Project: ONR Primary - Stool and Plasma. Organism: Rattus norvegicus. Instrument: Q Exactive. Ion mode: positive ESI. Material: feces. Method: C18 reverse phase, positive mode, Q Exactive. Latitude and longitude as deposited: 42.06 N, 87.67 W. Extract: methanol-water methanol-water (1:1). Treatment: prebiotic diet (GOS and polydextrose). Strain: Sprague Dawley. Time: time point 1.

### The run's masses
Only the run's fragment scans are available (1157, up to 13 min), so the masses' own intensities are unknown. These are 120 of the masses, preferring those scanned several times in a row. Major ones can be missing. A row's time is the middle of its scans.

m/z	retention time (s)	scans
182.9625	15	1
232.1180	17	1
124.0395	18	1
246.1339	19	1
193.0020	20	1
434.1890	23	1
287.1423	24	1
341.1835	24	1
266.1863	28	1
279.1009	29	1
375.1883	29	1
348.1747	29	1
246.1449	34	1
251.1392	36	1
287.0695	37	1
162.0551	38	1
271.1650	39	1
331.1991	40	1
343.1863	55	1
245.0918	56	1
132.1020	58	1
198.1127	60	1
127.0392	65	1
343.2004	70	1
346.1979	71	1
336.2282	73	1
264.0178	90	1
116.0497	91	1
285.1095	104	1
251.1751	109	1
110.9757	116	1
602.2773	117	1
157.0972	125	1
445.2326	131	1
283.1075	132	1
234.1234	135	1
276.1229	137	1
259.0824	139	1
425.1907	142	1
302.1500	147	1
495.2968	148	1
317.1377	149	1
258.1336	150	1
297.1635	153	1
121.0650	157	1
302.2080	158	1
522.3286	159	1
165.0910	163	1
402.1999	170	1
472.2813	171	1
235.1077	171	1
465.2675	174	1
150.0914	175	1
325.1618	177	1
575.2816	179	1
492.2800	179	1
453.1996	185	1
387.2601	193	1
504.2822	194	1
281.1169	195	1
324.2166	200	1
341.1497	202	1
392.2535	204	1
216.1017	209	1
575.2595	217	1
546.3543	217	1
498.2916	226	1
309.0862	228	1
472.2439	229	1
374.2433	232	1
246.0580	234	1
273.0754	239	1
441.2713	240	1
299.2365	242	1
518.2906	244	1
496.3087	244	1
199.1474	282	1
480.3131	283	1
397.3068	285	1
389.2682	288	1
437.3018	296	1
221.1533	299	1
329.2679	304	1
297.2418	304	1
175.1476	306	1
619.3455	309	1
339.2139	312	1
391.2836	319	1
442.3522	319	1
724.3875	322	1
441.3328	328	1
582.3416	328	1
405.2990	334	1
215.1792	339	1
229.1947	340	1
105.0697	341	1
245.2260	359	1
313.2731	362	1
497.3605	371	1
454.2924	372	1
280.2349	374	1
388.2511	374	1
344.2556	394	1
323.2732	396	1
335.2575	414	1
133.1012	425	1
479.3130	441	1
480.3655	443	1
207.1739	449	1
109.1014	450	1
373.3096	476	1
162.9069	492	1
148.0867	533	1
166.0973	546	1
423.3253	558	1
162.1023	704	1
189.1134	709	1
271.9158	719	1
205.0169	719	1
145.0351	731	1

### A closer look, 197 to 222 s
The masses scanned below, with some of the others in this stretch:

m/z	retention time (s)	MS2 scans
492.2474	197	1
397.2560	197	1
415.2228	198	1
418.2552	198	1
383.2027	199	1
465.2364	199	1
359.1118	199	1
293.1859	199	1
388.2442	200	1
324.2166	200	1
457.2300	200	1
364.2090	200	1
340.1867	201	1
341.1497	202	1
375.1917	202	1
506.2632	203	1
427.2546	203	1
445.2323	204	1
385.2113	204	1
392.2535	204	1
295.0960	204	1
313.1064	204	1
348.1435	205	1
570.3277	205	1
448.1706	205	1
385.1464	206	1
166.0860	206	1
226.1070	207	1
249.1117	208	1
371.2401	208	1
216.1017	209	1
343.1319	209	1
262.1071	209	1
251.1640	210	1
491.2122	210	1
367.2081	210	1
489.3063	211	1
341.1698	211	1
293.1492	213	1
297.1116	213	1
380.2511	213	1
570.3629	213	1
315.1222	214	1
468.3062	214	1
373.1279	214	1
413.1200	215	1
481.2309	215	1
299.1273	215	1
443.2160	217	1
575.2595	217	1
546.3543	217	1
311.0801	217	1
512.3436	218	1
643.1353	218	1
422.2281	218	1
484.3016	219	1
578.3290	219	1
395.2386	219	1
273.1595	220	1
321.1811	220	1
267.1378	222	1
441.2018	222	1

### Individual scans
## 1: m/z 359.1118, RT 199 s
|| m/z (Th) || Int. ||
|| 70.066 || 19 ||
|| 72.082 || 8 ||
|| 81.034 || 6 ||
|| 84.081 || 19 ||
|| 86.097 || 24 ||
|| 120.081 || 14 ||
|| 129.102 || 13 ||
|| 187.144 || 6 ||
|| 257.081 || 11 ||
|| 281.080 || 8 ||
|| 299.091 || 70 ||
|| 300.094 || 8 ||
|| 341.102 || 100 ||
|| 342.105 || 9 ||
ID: Neutral losses: H2O to 341.102, C2H4O2 to 299.091. By mass alone: 120.081 C8H10N+, 86.097 C5H12N+, 84.081 C5H10N+, 81.034 C5H5O+, 72.082 C4H10N+, 70.066 C4H8N+. Commonly read as 86.097 (leucine or isoleucine immonium), 84.081 (lysine or pipecolate immonium), 70.066 (proline immonium), though other structures fit. Formula candidates: C11H23N2O9S+, score 0.26.

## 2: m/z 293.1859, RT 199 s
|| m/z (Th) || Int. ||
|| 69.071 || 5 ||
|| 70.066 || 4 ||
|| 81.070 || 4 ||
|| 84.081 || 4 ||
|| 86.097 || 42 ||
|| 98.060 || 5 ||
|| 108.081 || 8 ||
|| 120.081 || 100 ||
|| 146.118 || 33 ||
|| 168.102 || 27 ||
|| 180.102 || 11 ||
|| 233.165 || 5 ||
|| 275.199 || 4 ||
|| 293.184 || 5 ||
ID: Likely formula C16H24N2O3 ([M+H]+, ion C16H25N2O3+). Confidence 0.95.
Ranked candidates for C16H24N2O3 [M+H]+: COC(=O)C(CC(C)C)NC(=O)C(N)Cc1ccccc1: 0.46 | COC(=O)C(Cc1ccccc1)NC(=O)C(N)CC(C)C: 0.07 | CCC(C)C(NC(=O)C(N)Cc1ccccc1)C(=O)OC (in silico): 0.03 | not listed: 0.44
Assigned peaks: m/z 293.184 C16H25N2O3+ (precursor) | m/z 233.165 C14H21N2O+ | m/z 180.102 C10H14NO2+ | m/z 168.102 C9H14NO2+ | m/z 146.118 C7H16NO2+ | m/z 120.081 C8H10N+ | m/z 108.081 C7H10N+ | m/z 98.060 C5H8NO+ | m/z 86.097 C5H12N+ | m/z 84.081 C5H10N+ | m/z 69.071 C5H9+

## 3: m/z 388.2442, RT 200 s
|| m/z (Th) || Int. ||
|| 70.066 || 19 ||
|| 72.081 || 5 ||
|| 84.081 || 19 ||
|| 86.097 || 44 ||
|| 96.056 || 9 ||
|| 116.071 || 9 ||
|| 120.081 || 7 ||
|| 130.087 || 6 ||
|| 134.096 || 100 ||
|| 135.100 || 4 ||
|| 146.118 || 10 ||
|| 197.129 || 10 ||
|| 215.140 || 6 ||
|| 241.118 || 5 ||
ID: By mass alone: 134.096 C9H12N+, 130.087 C6H12NO2+, 120.081 C8H10N+, 116.071 C5H10NO2+, 86.097 C5H12N+, 84.081 C5H10N+, 70.066 C4H8N+. Commonly read as 86.097 (leucine or isoleucine immonium), 84.081 (lysine or pipecolate immonium), 70.066 (proline immonium), though other structures fit. Formula candidates: C18H34N3O6+, score 0.38.

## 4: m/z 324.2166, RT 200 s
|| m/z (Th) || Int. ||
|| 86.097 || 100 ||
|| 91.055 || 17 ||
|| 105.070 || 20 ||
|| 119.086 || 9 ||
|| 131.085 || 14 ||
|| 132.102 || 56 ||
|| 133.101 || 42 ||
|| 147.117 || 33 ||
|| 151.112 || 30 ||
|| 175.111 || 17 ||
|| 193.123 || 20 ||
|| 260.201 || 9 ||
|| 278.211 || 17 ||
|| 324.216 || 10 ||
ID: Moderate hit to JA-L-Ile, CCC=CCC1C(=O)CCC1CC(=O)NC(C(=O)O)C(C)CC; C18H29NO4 as [M+H]+. The formula is firmer than the structure.
Assigned peaks: m/z 324.216 C18H30NO4+ (precursor) | m/z 278.211 C17H28NO2+ | m/z 260.201 C17H26NO+ | m/z 193.123 C12H17O2+ | m/z 175.111 C12H15O+ | m/z 151.112 C10H15O+ | m/z 147.117 C11H15+ | m/z 133.101 C10H13+ | m/z 132.102 C6H14NO2+ | m/z 131.085 C10H11+ | m/z 119.086 C9H11+ | m/z 105.070 C8H9+ | m/z 91.055 C7H7+ | m/z 86.097 C5H12N+

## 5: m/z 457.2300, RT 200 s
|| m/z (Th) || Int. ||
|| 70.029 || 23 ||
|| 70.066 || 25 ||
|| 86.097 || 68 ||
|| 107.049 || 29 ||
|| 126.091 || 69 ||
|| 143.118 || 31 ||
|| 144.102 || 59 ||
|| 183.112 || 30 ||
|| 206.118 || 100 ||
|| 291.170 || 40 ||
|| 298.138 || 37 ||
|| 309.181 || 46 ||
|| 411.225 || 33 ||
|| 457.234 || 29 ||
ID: Neutral losses: CH2O2 to 411.225. By mass alone: 126.091 C7H12NO+, 107.049 C7H7O+, 86.097 C5H12N+, 70.066 C4H8N+, 70.029 C3H4NO+. Commonly read as 86.097 (leucine or isoleucine immonium), 70.066 (proline immonium), though other structures fit. Formula candidates: C20H33N4O8+, score 0.12.

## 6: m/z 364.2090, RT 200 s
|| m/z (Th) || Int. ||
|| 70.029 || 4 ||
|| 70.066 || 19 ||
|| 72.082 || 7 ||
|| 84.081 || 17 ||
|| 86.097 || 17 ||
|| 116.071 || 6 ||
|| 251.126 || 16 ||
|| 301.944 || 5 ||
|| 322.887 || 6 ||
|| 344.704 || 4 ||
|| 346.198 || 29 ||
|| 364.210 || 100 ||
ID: Likely formula C18H31NO5 ([M+Na]+, ion C18H31NNaO5+). Confidence 0.93.
Assigned peaks: m/z 364.210 C18H31NNaO5+ (precursor) | m/z 346.198 C18H29NNaO4+ | m/z 251.126 C12H20NaO4+ | m/z 116.071 C5H10NO2+ | m/z 86.097 C5H12N+ | m/z 84.081 C5H10N+ | m/z 72.082 C4H10N+ | m/z 70.066 C4H8N+ | m/z 70.029 C3H4NO+

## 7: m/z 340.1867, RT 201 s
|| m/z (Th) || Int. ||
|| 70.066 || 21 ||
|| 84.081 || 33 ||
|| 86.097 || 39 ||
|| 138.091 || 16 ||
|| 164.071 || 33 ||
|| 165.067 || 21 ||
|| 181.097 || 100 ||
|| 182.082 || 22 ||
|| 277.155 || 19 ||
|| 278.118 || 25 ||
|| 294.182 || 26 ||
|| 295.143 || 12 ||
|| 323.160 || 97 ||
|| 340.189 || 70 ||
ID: Tentative composition C16H26N3O5+. Confidence 0.66.
Assigned peaks: m/z 340.189 C16H26N3O5+ (precursor) | m/z 323.160 C16H23N2O5+ | m/z 295.143 C15H21NO5+• | m/z 294.182 C15H24N3O3+ | m/z 277.155 C15H21N2O3+ | m/z 182.082 C9H12NO3+ | m/z 181.097 C9H13N2O2+ | m/z 165.067 C8H9N2O2+ | m/z 164.071 C9H10NO2+ | m/z 138.091 C8H12NO+ | m/z 86.097 C5H12N+ | m/z 84.081 C5H10N+ | m/z 70.066 C4H8N+

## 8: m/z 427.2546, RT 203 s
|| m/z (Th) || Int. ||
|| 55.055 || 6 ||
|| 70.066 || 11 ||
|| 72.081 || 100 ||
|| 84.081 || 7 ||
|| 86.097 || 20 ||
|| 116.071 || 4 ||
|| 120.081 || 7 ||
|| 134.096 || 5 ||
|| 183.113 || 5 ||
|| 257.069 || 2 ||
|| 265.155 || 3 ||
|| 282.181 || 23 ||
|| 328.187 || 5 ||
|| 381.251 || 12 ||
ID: Tentative composition C20H35N4O6+. Confidence 0.76.
Assigned peaks: m/z 381.251 C19H33N4O4+ | m/z 328.187 C15H26N3O5+ | m/z 282.181 C14H24N3O3+ | m/z 183.113 C9H15N2O2+ | m/z 134.096 C9H12N+ | m/z 120.081 C8H10N+ | m/z 86.097 C5H12N+ | m/z 84.081 C5H10N+ | m/z 72.081 C4H10N+ | m/z 70.066 C4H8N+ | m/z 55.055 C4H7+

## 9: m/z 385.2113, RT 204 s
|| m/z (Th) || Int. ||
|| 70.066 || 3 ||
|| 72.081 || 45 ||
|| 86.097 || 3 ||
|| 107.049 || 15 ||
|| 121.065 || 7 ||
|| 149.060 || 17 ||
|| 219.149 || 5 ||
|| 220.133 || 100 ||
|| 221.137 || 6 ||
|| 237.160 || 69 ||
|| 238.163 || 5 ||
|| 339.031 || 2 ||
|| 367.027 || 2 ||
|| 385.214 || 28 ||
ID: Ion formula C22H29N2O4+; adduct and structure open. Confidence 0.98.
Assigned peaks: m/z 385.214 C22H29N2O4+ (precursor) | m/z 237.160 C13H21N2O2+ | m/z 220.133 C13H18NO2+ | m/z 219.149 C13H19N2O+ | m/z 149.060 C9H9O2+ | m/z 121.065 C8H9O+ | m/z 107.049 C7H7O+ | m/z 72.081 C4H10N+

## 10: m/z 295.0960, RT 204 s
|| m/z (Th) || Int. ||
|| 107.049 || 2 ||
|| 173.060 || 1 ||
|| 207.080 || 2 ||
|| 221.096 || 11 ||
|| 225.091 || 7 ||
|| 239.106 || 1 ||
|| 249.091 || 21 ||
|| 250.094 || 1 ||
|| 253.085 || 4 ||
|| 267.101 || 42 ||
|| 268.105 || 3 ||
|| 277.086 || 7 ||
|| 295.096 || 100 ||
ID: Ion formula C18H15O4+; adduct and structure open. Confidence 1.00.
Assigned peaks: m/z 295.096 C18H15O4+ (precursor) | m/z 277.086 C18H13O3+ | m/z 267.101 C17H15O3+ | m/z 253.085 C16H13O3+ | m/z 249.091 C17H13O2+ | m/z 225.091 C15H13O2+ | m/z 221.096 C16H13O+ | m/z 107.049 C7H7O+

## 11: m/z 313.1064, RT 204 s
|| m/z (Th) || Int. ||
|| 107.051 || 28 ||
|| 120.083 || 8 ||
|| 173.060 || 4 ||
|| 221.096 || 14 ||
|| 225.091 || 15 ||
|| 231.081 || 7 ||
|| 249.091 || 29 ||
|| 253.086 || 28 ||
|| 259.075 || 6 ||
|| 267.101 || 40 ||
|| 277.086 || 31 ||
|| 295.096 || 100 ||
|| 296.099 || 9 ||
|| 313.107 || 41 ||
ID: Likely formula C18H16O5 ([M+H]+, ion C18H17O5+). Confidence 0.88.
Assigned peaks: m/z 313.107 C18H17O5+ (precursor) | m/z 295.096 C18H15O4+ | m/z 277.086 C18H13O3+ | m/z 267.101 C17H15O3+ | m/z 259.075 C18H11O2+ | m/z 253.086 C16H13O3+ | m/z 249.091 C17H13O2+ | m/z 231.081 C17H11O+ | m/z 225.091 C15H13O2+ | m/z 221.096 C16H13O+ | m/z 173.060 C11H9O2+

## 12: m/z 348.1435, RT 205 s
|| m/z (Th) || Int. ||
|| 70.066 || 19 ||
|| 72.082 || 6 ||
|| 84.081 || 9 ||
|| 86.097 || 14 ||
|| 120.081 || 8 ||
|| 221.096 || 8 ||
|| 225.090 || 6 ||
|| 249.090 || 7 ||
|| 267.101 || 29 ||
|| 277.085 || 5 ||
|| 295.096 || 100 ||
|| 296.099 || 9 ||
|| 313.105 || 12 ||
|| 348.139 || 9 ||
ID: Ion formula C18H22NO6+; adduct and structure open. Confidence 0.99.
Assigned peaks: m/z 295.096 C18H15O4+ | m/z 277.085 C18H13O3+ | m/z 267.101 C17H15O3+ | m/z 249.090 C17H13O2+ | m/z 225.090 C15H13O2+ | m/z 221.096 C16H13O+

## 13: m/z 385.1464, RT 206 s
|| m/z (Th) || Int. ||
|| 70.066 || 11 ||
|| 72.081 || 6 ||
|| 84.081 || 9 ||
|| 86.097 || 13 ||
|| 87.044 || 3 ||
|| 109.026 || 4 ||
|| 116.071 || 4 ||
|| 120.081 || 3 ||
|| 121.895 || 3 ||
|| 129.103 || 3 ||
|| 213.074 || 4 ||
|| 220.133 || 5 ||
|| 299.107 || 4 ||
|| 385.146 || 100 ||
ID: By mass alone: 129.103 C6H13N2O+, 120.081 C8H10N+, 116.071 C5H10NO2+, 87.044 C4H7O2+, 86.097 C5H12N+, 84.081 C5H10N+, 72.081 C4H10N+, 70.066 C4H8N+. Commonly read as 120.081 (phenylalanine immonium), 86.097 (leucine or isoleucine immonium), 84.081 (lysine or pipecolate immonium), though other structures fit. Formula candidates: C14H21N6O7+, score 0.42.

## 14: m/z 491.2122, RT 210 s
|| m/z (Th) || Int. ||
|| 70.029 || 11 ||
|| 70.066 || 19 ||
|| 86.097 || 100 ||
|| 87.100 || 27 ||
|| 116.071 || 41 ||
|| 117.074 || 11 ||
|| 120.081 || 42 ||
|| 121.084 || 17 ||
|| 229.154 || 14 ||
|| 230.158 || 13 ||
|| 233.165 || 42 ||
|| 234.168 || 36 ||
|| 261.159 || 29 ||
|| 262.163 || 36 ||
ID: By mass alone: 120.081 C8H10N+, 116.071 C5H10NO2+, 86.097 C5H12N+, 70.066 C4H8N+, 70.029 C3H4NO+. Commonly read as 120.081 (phenylalanine immonium), 86.097 (leucine or isoleucine immonium), 70.066 (proline immonium), though other structures fit.

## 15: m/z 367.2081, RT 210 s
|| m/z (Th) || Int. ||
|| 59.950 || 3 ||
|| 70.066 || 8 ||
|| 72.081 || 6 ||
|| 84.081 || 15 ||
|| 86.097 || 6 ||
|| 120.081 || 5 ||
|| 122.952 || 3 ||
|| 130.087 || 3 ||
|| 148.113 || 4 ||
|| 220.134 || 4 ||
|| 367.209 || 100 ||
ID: By mass alone: 148.113 C10H14N+, 130.087 C6H12NO2+, 120.081 C8H10N+, 86.097 C5H12N+, 84.081 C5H10N+, 72.081 C4H10N+, 70.066 C4H8N+. Commonly read as 120.081 (phenylalanine immonium), 86.097 (leucine or isoleucine immonium), 84.081 (lysine or pipecolate immonium), though other structures fit.

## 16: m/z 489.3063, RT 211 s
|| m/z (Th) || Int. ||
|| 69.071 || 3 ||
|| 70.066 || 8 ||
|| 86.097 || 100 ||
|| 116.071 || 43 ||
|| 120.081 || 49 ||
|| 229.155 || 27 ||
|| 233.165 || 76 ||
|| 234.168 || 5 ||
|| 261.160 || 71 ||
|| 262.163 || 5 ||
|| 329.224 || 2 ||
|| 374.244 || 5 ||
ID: Likely formula C26H40N4O5 ([M+H]+, ion C26H41N4O5+). Confidence 0.99.
Ranked candidates for C26H40N4O5 [M+H]+: CCC(C)C(N)C(=O)NC(Cc1ccccc1)C(=O)NC(C(=O)N1CCCC1C(=O)O)C(C)CC (in silico): 0.09 | CCC(C)C(N)C(=O)NC(Cc1ccccc1)C(=O)NC(CC(C)C)C(=O)N1CCCC1C(=O)O (in silico): 0.03 | CCC(C)C(NC(=O)C(Cc1ccccc1)NC(=O)C(N)CC(C)C)C(=O)N1CCCC1C(=O)O (in silico): 0.03 | not listed: 0.85
Assigned peaks: m/z 374.244 C21H32N3O3+ | m/z 261.160 C15H21N2O2+ | m/z 233.165 C14H21N2O+ | m/z 229.155 C11H21N2O3+ | m/z 120.081 C8H10N+ | m/z 116.071 C5H10NO2+ | m/z 86.097 C5H12N+ | m/z 70.066 C4H8N+

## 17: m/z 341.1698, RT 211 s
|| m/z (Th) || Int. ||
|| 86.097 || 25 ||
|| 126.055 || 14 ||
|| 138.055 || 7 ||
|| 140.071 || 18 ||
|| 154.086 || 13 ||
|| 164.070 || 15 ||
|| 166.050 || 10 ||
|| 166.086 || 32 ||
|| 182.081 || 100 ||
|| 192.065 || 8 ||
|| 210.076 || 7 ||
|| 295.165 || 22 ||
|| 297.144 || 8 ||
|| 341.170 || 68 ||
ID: Ion formula C16H25N2O6+; adduct and structure open. Confidence 0.99.
Assigned peaks: m/z 341.170 C16H25N2O6+ (precursor) | m/z 297.144 C14H21N2O5+ | m/z 295.165 C15H23N2O4+ | m/z 210.076 C10H12NO4+ | m/z 192.065 C10H10NO3+ | m/z 182.081 C9H12NO3+ | m/z 166.086 C9H12NO2+ | m/z 166.050 C8H8NO3+ | m/z 164.070 C9H10NO2+ | m/z 154.086 C8H12NO2+ | m/z 140.071 C7H10NO2+ | m/z 138.055 C7H8NO2+ | m/z 126.055 C6H8NO2+ | m/z 86.097 C5H12N+

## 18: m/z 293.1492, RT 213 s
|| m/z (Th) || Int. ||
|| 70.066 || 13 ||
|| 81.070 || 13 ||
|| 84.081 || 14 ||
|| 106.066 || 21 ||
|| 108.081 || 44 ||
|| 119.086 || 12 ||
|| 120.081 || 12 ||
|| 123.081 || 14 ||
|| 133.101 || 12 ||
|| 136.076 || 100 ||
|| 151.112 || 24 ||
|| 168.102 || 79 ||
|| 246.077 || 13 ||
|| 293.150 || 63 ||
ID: Tentative composition C15H21N2O4+. This ion alone may not settle the call. Confidence 0.69.
Assigned peaks: m/z 293.150 C15H21N2O4+ (precursor) | m/z 168.102 C9H14NO2+ | m/z 151.112 C10H15O+ | m/z 136.076 C8H10NO+ | m/z 133.101 C10H13+ | m/z 123.081 C8H11O+ | m/z 120.081 C8H10N+ | m/z 119.086 C9H11+ | m/z 108.081 C7H10N+ | m/z 106.066 C7H8N+ | m/z 84.081 C5H10N+ | m/z 81.070 C6H9+ | m/z 70.066 C4H8N+

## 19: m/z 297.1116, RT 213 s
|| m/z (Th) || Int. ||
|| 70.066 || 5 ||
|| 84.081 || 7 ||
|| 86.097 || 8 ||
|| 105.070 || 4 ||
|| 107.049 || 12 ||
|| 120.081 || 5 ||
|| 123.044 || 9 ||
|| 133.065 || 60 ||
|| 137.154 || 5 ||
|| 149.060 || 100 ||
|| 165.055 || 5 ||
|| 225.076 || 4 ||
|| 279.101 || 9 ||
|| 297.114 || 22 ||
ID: Ion formula C18H17O4+; adduct and structure open. Confidence 1.00.
Assigned peaks: m/z 297.114 C18H17O4+ (precursor) | m/z 279.101 C18H15O3+ | m/z 165.055 C9H9O3+ | m/z 149.060 C9H9O2+ | m/z 133.065 C9H9O+ | m/z 123.044 C7H7O2+ | m/z 107.049 C7H7O+ | m/z 105.070 C8H9+

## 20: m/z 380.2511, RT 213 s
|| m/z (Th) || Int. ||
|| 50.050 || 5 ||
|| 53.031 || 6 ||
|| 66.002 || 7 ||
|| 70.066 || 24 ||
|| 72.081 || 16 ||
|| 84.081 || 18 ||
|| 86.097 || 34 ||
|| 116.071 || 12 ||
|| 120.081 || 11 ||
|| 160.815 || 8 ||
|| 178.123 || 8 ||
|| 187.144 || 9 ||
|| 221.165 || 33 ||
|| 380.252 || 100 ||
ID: By mass alone: 120.081 C8H10N+, 116.071 C5H10NO2+, 86.097 C5H12N+, 84.081 C5H10N+, 72.081 C4H10N+, 70.066 C4H8N+. Commonly read as 120.081 (phenylalanine immonium), 86.097 (leucine or isoleucine immonium), 84.081 (lysine or pipecolate immonium), though other structures fit.

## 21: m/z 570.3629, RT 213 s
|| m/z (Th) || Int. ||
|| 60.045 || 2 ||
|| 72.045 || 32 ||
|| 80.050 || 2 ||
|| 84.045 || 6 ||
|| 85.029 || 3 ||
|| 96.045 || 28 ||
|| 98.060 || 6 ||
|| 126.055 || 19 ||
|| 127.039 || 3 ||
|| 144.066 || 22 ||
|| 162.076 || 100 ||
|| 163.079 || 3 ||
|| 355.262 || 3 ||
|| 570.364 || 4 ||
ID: Ion formula C30H52NO9+; adduct and structure open. Confidence 0.96. Likely class: Steroids and steroid derivatives.
Assigned peaks: m/z 570.364 C30H52NO9+ (precursor) | m/z 162.076 C6H12NO4+ | m/z 144.066 C6H10NO3+ | m/z 126.055 C6H8NO2+ | m/z 98.060 C5H8NO+ | m/z 96.045 C5H6NO+ | m/z 84.045 C4H6NO+ | m/z 72.045 C3H6NO+

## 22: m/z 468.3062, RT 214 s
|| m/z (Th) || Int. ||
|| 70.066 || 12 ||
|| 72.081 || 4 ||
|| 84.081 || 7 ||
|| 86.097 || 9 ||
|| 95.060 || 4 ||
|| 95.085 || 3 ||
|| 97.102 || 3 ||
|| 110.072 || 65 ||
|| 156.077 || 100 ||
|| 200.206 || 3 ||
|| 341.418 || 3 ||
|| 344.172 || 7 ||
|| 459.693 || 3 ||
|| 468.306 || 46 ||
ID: Likely formula C24H41N3O6 ([M+H]+, ion C24H42N3O6+). Confidence 0.93. Likely class: Carboxylic acids and derivatives.
Assigned peaks: m/z 468.306 C24H42N3O6+ (precursor) | m/z 156.077 C6H10N3O2+ | m/z 110.072 C5H8N3+ | m/z 86.097 C5H12N+ | m/z 84.081 C5H10N+ | m/z 72.081 C4H10N+ | m/z 70.066 C4H8N+

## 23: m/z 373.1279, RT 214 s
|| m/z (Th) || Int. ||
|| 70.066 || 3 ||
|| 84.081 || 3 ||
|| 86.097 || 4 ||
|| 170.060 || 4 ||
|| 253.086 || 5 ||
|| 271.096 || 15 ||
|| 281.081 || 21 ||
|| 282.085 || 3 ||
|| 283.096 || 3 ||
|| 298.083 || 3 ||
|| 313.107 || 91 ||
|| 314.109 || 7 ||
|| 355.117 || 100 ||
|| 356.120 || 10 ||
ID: Likely formula C20H20O7 ([M+H]+, ion C20H21O7+). Confidence 0.88.
Assigned peaks: m/z 355.117 C20H19O6+ | m/z 313.107 C18H17O5+ | m/z 281.081 C17H13O4+ | m/z 271.096 C16H15O4+ | m/z 253.086 C16H13O3+

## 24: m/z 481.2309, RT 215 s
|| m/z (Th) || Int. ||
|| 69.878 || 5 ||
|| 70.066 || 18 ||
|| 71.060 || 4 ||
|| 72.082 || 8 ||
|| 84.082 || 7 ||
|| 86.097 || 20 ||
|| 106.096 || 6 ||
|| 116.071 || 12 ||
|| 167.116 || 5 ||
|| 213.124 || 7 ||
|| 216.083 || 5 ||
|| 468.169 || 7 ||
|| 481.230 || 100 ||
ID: By mass alone: 116.071 C5H10NO2+, 86.097 C5H12N+, 84.082 C5H10N+, 72.082 C4H10N+, 71.060 C3H7N2+, 70.066 C4H8N+. Commonly read as 86.097 (leucine or isoleucine immonium), 84.082 (lysine or pipecolate immonium), 70.066 (proline immonium), though other structures fit.

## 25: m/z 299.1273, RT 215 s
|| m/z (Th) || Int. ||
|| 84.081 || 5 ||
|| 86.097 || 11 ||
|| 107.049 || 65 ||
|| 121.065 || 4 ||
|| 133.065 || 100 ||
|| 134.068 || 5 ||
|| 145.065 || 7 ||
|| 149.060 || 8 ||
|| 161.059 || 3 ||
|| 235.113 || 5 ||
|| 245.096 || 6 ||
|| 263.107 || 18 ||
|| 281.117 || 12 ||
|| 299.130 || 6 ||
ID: [M+H]+ of Enterolactone (C18H18O4); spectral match. O=C1OCC(Cc2cccc(O)c2)C1Cc1cccc(O)c1.
Assigned peaks: m/z 299.130 C18H19O4+ (precursor) | m/z 281.117 C18H17O3+ | m/z 263.107 C18H15O2+ | m/z 245.096 C18H13O+ | m/z 235.113 C17H15O+ | m/z 161.059 C10H9O2+ | m/z 149.060 C9H9O2+ | m/z 145.065 C10H9O+ | m/z 133.065 C9H9O+ | m/z 121.065 C8H9O+ | m/z 107.049 C7H7O+ (piece *Cc1cccc(O)c1)

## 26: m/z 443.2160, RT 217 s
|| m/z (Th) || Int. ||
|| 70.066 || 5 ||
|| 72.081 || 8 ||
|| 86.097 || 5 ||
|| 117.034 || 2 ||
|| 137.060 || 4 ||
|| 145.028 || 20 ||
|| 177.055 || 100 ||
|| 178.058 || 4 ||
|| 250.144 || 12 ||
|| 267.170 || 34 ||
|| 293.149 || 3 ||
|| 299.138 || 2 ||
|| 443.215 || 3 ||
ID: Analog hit: Diferuloyl putrescine | COc1cc(C=CC(=O)NCCCCNC(=O)C=Cc2ccc(O)c(OC)c2)ccc1O | [M+H]+ | delta +2.0157 | +H2. That gives C24H30N2O6 ([M+H]+). Probably two more hydrogens (a reduced form); the site is not known. The formula is firmer than the structure.
Assigned peaks: m/z 443.215 C24H31N2O6+ (precursor) | m/z 293.149 C15H21N2O4+ | m/z 267.170 C14H23N2O3+ | m/z 250.144 C14H20NO3+ | m/z 177.055 C10H9O3+ | m/z 145.028 C9H5O2+ | m/z 117.034 C8H5O+

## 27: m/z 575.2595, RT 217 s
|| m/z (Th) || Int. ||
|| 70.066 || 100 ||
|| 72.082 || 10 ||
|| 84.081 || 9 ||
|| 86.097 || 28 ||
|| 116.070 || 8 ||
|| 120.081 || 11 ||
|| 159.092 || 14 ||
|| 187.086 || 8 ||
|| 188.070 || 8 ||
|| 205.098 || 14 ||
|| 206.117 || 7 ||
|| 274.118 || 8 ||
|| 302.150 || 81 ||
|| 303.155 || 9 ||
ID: By mass alone: 159.092 C10H11N2+, 120.081 C8H10N+, 116.070 C5H10NO2+, 86.097 C5H12N+, 84.081 C5H10N+, 72.082 C4H10N+, 70.066 C4H8N+. Commonly read as 86.097 (leucine or isoleucine immonium), 70.066 (proline immonium), though other structures fit.

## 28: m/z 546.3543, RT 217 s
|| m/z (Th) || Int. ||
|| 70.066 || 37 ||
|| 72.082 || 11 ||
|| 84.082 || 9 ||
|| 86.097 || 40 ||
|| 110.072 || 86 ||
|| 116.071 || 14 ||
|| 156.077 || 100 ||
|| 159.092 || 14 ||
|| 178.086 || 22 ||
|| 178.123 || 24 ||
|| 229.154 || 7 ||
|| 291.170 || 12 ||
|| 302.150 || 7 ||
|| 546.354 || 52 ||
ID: Likely formula C30H47N3O6 ([M+H]+, ion C30H48N3O6+). Confidence 0.94.
Ranked candidates for C30H47N3O6 [M+H]+: CC(CCC(=O)O)C1CCC2C3C(O)CC4CC(NC(Cc5cnc[nH]5)C(=O)O)CCC4(C)C3CC(O)C12C: 0.21 | His-CA, CC(CCC(=O)NC(Cc1cnc[nH]1)C(=O)O)C1CCC2C3C(O)CC4CC(O)CCC4(C)C3CC(O)C12C: 0.06 | not listed: 0.73
Assigned peaks: m/z 546.354 C30H48N3O6+ (precursor) | m/z 302.150 C16H20N3O3+ | m/z 291.170 C16H23N2O3+ | m/z 178.123 C11H16NO+ | m/z 178.086 C10H12NO2+ | m/z 159.092 C10H11N2+ | m/z 156.077 C6H10N3O2+ | m/z 116.071 C5H10NO2+ | m/z 110.072 C5H8N3+ | m/z 86.097 C5H12N+ | m/z 84.082 C5H10N+ | m/z 72.082 C4H10N+ | m/z 70.066 C4H8N+

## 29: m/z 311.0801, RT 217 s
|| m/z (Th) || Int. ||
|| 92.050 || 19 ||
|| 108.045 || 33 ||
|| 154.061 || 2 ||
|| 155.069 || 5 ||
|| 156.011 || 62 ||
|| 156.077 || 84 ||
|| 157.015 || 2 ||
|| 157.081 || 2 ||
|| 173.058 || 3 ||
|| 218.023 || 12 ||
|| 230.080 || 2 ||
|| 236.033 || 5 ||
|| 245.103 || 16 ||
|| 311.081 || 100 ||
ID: [M+H]+, C12H14N4O4S, COc1cc(NS(=O)(=O)c2ccc(N)cc2)nc(OC)n1, Sulfadimethoxine [level 2] The isomer Sulfadoxine (COc1ncnc(NS(=O)(=O)c2ccc(N)cc2)c1OC) fits about as well.
Assigned peaks: m/z 311.081 C12H15N4O4S+ (precursor) | m/z 245.103 C12H13N4O2+ | m/z 218.023 C6H8N3O4S+ | m/z 156.077 C6H10N3O2+ | m/z 156.011 C6H6NO2S+ | m/z 154.061 C6H8N3O2+ | m/z 108.045 C6H6NO+ | m/z 92.050 C6H6N+

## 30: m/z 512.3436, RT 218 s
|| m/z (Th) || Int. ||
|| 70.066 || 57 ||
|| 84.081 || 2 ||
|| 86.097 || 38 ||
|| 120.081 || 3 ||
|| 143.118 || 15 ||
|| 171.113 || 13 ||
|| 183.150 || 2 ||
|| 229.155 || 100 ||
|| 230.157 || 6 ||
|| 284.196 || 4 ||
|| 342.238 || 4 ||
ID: Likely formula C25H45N5O6 ([M+H]+, ion C25H46N5O6+). Confidence 0.99.
Assigned peaks: m/z 229.155 C11H21N2O3+ | m/z 171.113 C8H15N2O2+ | m/z 143.118 C7H15N2O+ | m/z 86.097 C5H12N+ | m/z 70.066 C4H8N+

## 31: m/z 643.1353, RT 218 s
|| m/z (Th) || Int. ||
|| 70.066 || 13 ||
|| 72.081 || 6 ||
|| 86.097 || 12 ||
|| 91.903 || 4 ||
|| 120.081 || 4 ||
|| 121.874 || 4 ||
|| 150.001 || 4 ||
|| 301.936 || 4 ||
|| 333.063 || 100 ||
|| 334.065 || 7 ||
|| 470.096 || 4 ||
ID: Comes out with scan 29, and the two masses fit one molecule, C12H14N4O4S, as [M+H]+ there and [2M+Na]+ here. [2M+Na]+ of C12H14N4O4S, probably Sulfadimethoxine, COc1cc(NS(=O)(=O)c2ccc(N)cc2)nc(OC)n1. This ion alone may not settle the call. Confidence 0.74.
Assigned peaks: m/z 120.081 C8H10N+ | m/z 86.097 C5H12N+ | m/z 72.081 C4H10N+ | m/z 70.066 C4H8N+

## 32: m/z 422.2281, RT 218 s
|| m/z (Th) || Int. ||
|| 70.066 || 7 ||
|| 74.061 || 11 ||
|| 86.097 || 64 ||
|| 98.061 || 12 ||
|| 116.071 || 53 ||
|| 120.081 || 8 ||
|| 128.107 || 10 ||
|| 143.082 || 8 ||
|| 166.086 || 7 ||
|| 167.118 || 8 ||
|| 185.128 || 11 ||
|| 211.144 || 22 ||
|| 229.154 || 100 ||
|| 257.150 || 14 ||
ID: Likely formula C21H31N3O6 ([M+H]+, ion C21H32N3O6+). Confidence 0.95.
Assigned peaks: m/z 257.150 C12H21N2O4+ | m/z 229.154 C11H21N2O3+ | m/z 211.144 C11H19N2O2+ | m/z 185.128 C9H17N2O2+ | m/z 167.118 C9H15N2O+ | m/z 166.086 C9H12NO2+ | m/z 143.082 C6H11N2O2+ | m/z 128.107 C7H14NO+ | m/z 120.081 C8H10N+ | m/z 116.071 C5H10NO2+ | m/z 98.061 C5H8NO+ | m/z 86.097 C5H12N+ | m/z 74.061 C3H8NO+ | m/z 70.066 C4H8N+

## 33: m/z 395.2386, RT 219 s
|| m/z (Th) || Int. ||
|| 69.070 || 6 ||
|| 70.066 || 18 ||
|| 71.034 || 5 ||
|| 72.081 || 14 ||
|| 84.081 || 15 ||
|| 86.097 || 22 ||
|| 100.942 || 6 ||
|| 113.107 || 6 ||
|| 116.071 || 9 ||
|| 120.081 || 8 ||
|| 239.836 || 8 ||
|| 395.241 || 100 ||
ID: By mass alone: 120.081 C8H10N+, 116.071 C5H10NO2+, 113.107 C6H13N2+, 86.097 C5H12N+, 84.081 C5H10N+, 72.081 C4H10N+, 70.066 C4H8N+, 69.070 C5H9+. Commonly read as 120.081 (phenylalanine immonium), 86.097 (leucine or isoleucine immonium), 84.081 (lysine or pipecolate immonium), though other structures fit. Formula candidates: C17H35N2O8+, score 0.43.

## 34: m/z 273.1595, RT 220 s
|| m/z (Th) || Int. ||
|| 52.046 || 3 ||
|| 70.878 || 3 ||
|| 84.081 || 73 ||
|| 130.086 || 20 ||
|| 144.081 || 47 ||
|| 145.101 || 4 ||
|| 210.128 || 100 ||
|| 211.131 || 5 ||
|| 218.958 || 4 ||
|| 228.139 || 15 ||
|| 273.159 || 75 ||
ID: Likely formula C16H20N2O2 ([M+H]+, ion C16H21N2O2+). Confidence 0.95. Likely class: Carboxylic acids and derivatives.
Assigned peaks: m/z 273.159 C16H21N2O2+ (precursor) | m/z 228.139 C15H18NO+ | m/z 210.128 C15H16N+ | m/z 145.101 C11H13+ | m/z 144.081 C10H10N+ | m/z 130.086 C6H12NO2+ | m/z 84.081 C5H10N+

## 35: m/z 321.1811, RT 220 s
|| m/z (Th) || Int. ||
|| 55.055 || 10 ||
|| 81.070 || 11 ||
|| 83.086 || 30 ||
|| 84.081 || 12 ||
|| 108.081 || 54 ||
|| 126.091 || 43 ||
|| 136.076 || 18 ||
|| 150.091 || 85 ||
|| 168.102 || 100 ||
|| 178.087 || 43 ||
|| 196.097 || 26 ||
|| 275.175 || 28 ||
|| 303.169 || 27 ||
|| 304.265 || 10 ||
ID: Likely formula C17H24N2O4 ([M+H]+, ion C17H25N2O4+). Confidence 0.90.
Assigned peaks: m/z 275.175 C16H23N2O2+ | m/z 196.097 C10H14NO3+ | m/z 178.087 C10H12NO2+ | m/z 168.102 C9H14NO2+ | m/z 150.091 C9H12NO+ | m/z 136.076 C8H10NO+ | m/z 126.091 C7H12NO+ | m/z 108.081 C7H10N+ | m/z 84.081 C5H10N+ | m/z 83.086 C6H11+ | m/z 81.070 C6H9+ | m/z 55.055 C4H7+

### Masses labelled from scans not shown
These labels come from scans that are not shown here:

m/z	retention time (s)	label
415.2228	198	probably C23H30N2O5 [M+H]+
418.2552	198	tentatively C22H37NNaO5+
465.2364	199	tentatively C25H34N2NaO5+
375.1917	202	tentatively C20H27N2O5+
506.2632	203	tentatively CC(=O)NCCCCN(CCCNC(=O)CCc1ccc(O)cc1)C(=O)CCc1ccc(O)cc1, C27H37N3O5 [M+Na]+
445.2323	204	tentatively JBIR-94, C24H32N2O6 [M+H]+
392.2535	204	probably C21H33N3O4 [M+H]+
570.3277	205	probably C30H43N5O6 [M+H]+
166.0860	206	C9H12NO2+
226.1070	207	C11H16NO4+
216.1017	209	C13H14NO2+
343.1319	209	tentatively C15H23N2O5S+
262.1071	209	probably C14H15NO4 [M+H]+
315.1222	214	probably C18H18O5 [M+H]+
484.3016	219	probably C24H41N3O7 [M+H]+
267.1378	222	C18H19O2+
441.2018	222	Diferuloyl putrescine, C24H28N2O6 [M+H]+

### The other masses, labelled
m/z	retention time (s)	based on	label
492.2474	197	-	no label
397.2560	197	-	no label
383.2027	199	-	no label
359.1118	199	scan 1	no label
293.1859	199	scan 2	probably C16H24N2O3 [M+H]+
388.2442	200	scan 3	no label
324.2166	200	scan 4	tentatively JA-L-Ile or an isomer, C18H29NO4 [M+H]+
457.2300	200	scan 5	no label
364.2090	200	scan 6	probably C18H31NO5 [M+Na]+
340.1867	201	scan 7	tentatively C16H26N3O5+
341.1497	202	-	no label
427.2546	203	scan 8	tentatively C20H35N4O6+
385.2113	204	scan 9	C22H29N2O4+
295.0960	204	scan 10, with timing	probably [M+H-H2O]+ of the molecule that gives 313.1064 (C18H16O5)
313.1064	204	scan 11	probably C18H16O5 [M+H]+
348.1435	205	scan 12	C18H22NO6+
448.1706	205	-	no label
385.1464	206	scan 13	no label
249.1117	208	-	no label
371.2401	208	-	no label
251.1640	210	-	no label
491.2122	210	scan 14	no label
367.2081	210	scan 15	no label
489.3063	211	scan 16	probably C26H40N4O5 [M+H]+
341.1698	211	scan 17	C16H25N2O6+
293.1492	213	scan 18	tentatively C15H21N2O4+
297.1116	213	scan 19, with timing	probably [M+H-H2O]+ of the molecule that gives 315.1222 (C18H18O5)
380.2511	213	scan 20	no label
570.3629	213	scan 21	C30H52NO9+
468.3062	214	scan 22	probably C24H41N3O6 [M+H]+
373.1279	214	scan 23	probably C20H20O7 [M+H]+
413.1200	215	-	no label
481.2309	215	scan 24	no label
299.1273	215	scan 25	putatively Enterolactone, C18H18O4 [M+H]+
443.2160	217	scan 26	probably C24H30N2O6 [M+H]+
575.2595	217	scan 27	no label
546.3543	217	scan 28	probably C30H47N3O6 [M+H]+
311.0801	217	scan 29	putatively Sulfadimethoxine or an isomer, C12H14N4O4S [M+H]+, often an added standard
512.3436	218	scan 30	probably C25H45N5O6 [M+H]+
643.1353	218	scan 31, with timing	probably [2M+Na]+ of the molecule that gives 311.0801 (putatively Sulfadimethoxine or an isomer), often an added standard
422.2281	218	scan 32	probably C21H31N3O6 [M+H]+
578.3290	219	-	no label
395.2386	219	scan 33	no label
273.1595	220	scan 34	probably C16H20N2O2 [M+H]+
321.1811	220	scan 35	probably C17H24N2O4 [M+H]+

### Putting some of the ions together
- At 204 s, 2 masses probably come from one molecule, C18H16O5: 313.1064 [M+H]+ and 295.0960 [M+H-H2O]+.
- At 214 s, 2 masses probably come from one molecule, C18H18O5: 315.1222 [M+H]+ and 297.1116 [M+H-H2O]+.
- At 217 s, 2 masses probably come from one molecule, putatively Sulfadimethoxine or an isomer (C12H14N4O4S), often an added standard: 311.0801 [M+H]+ and 643.1353 [2M+Na]+.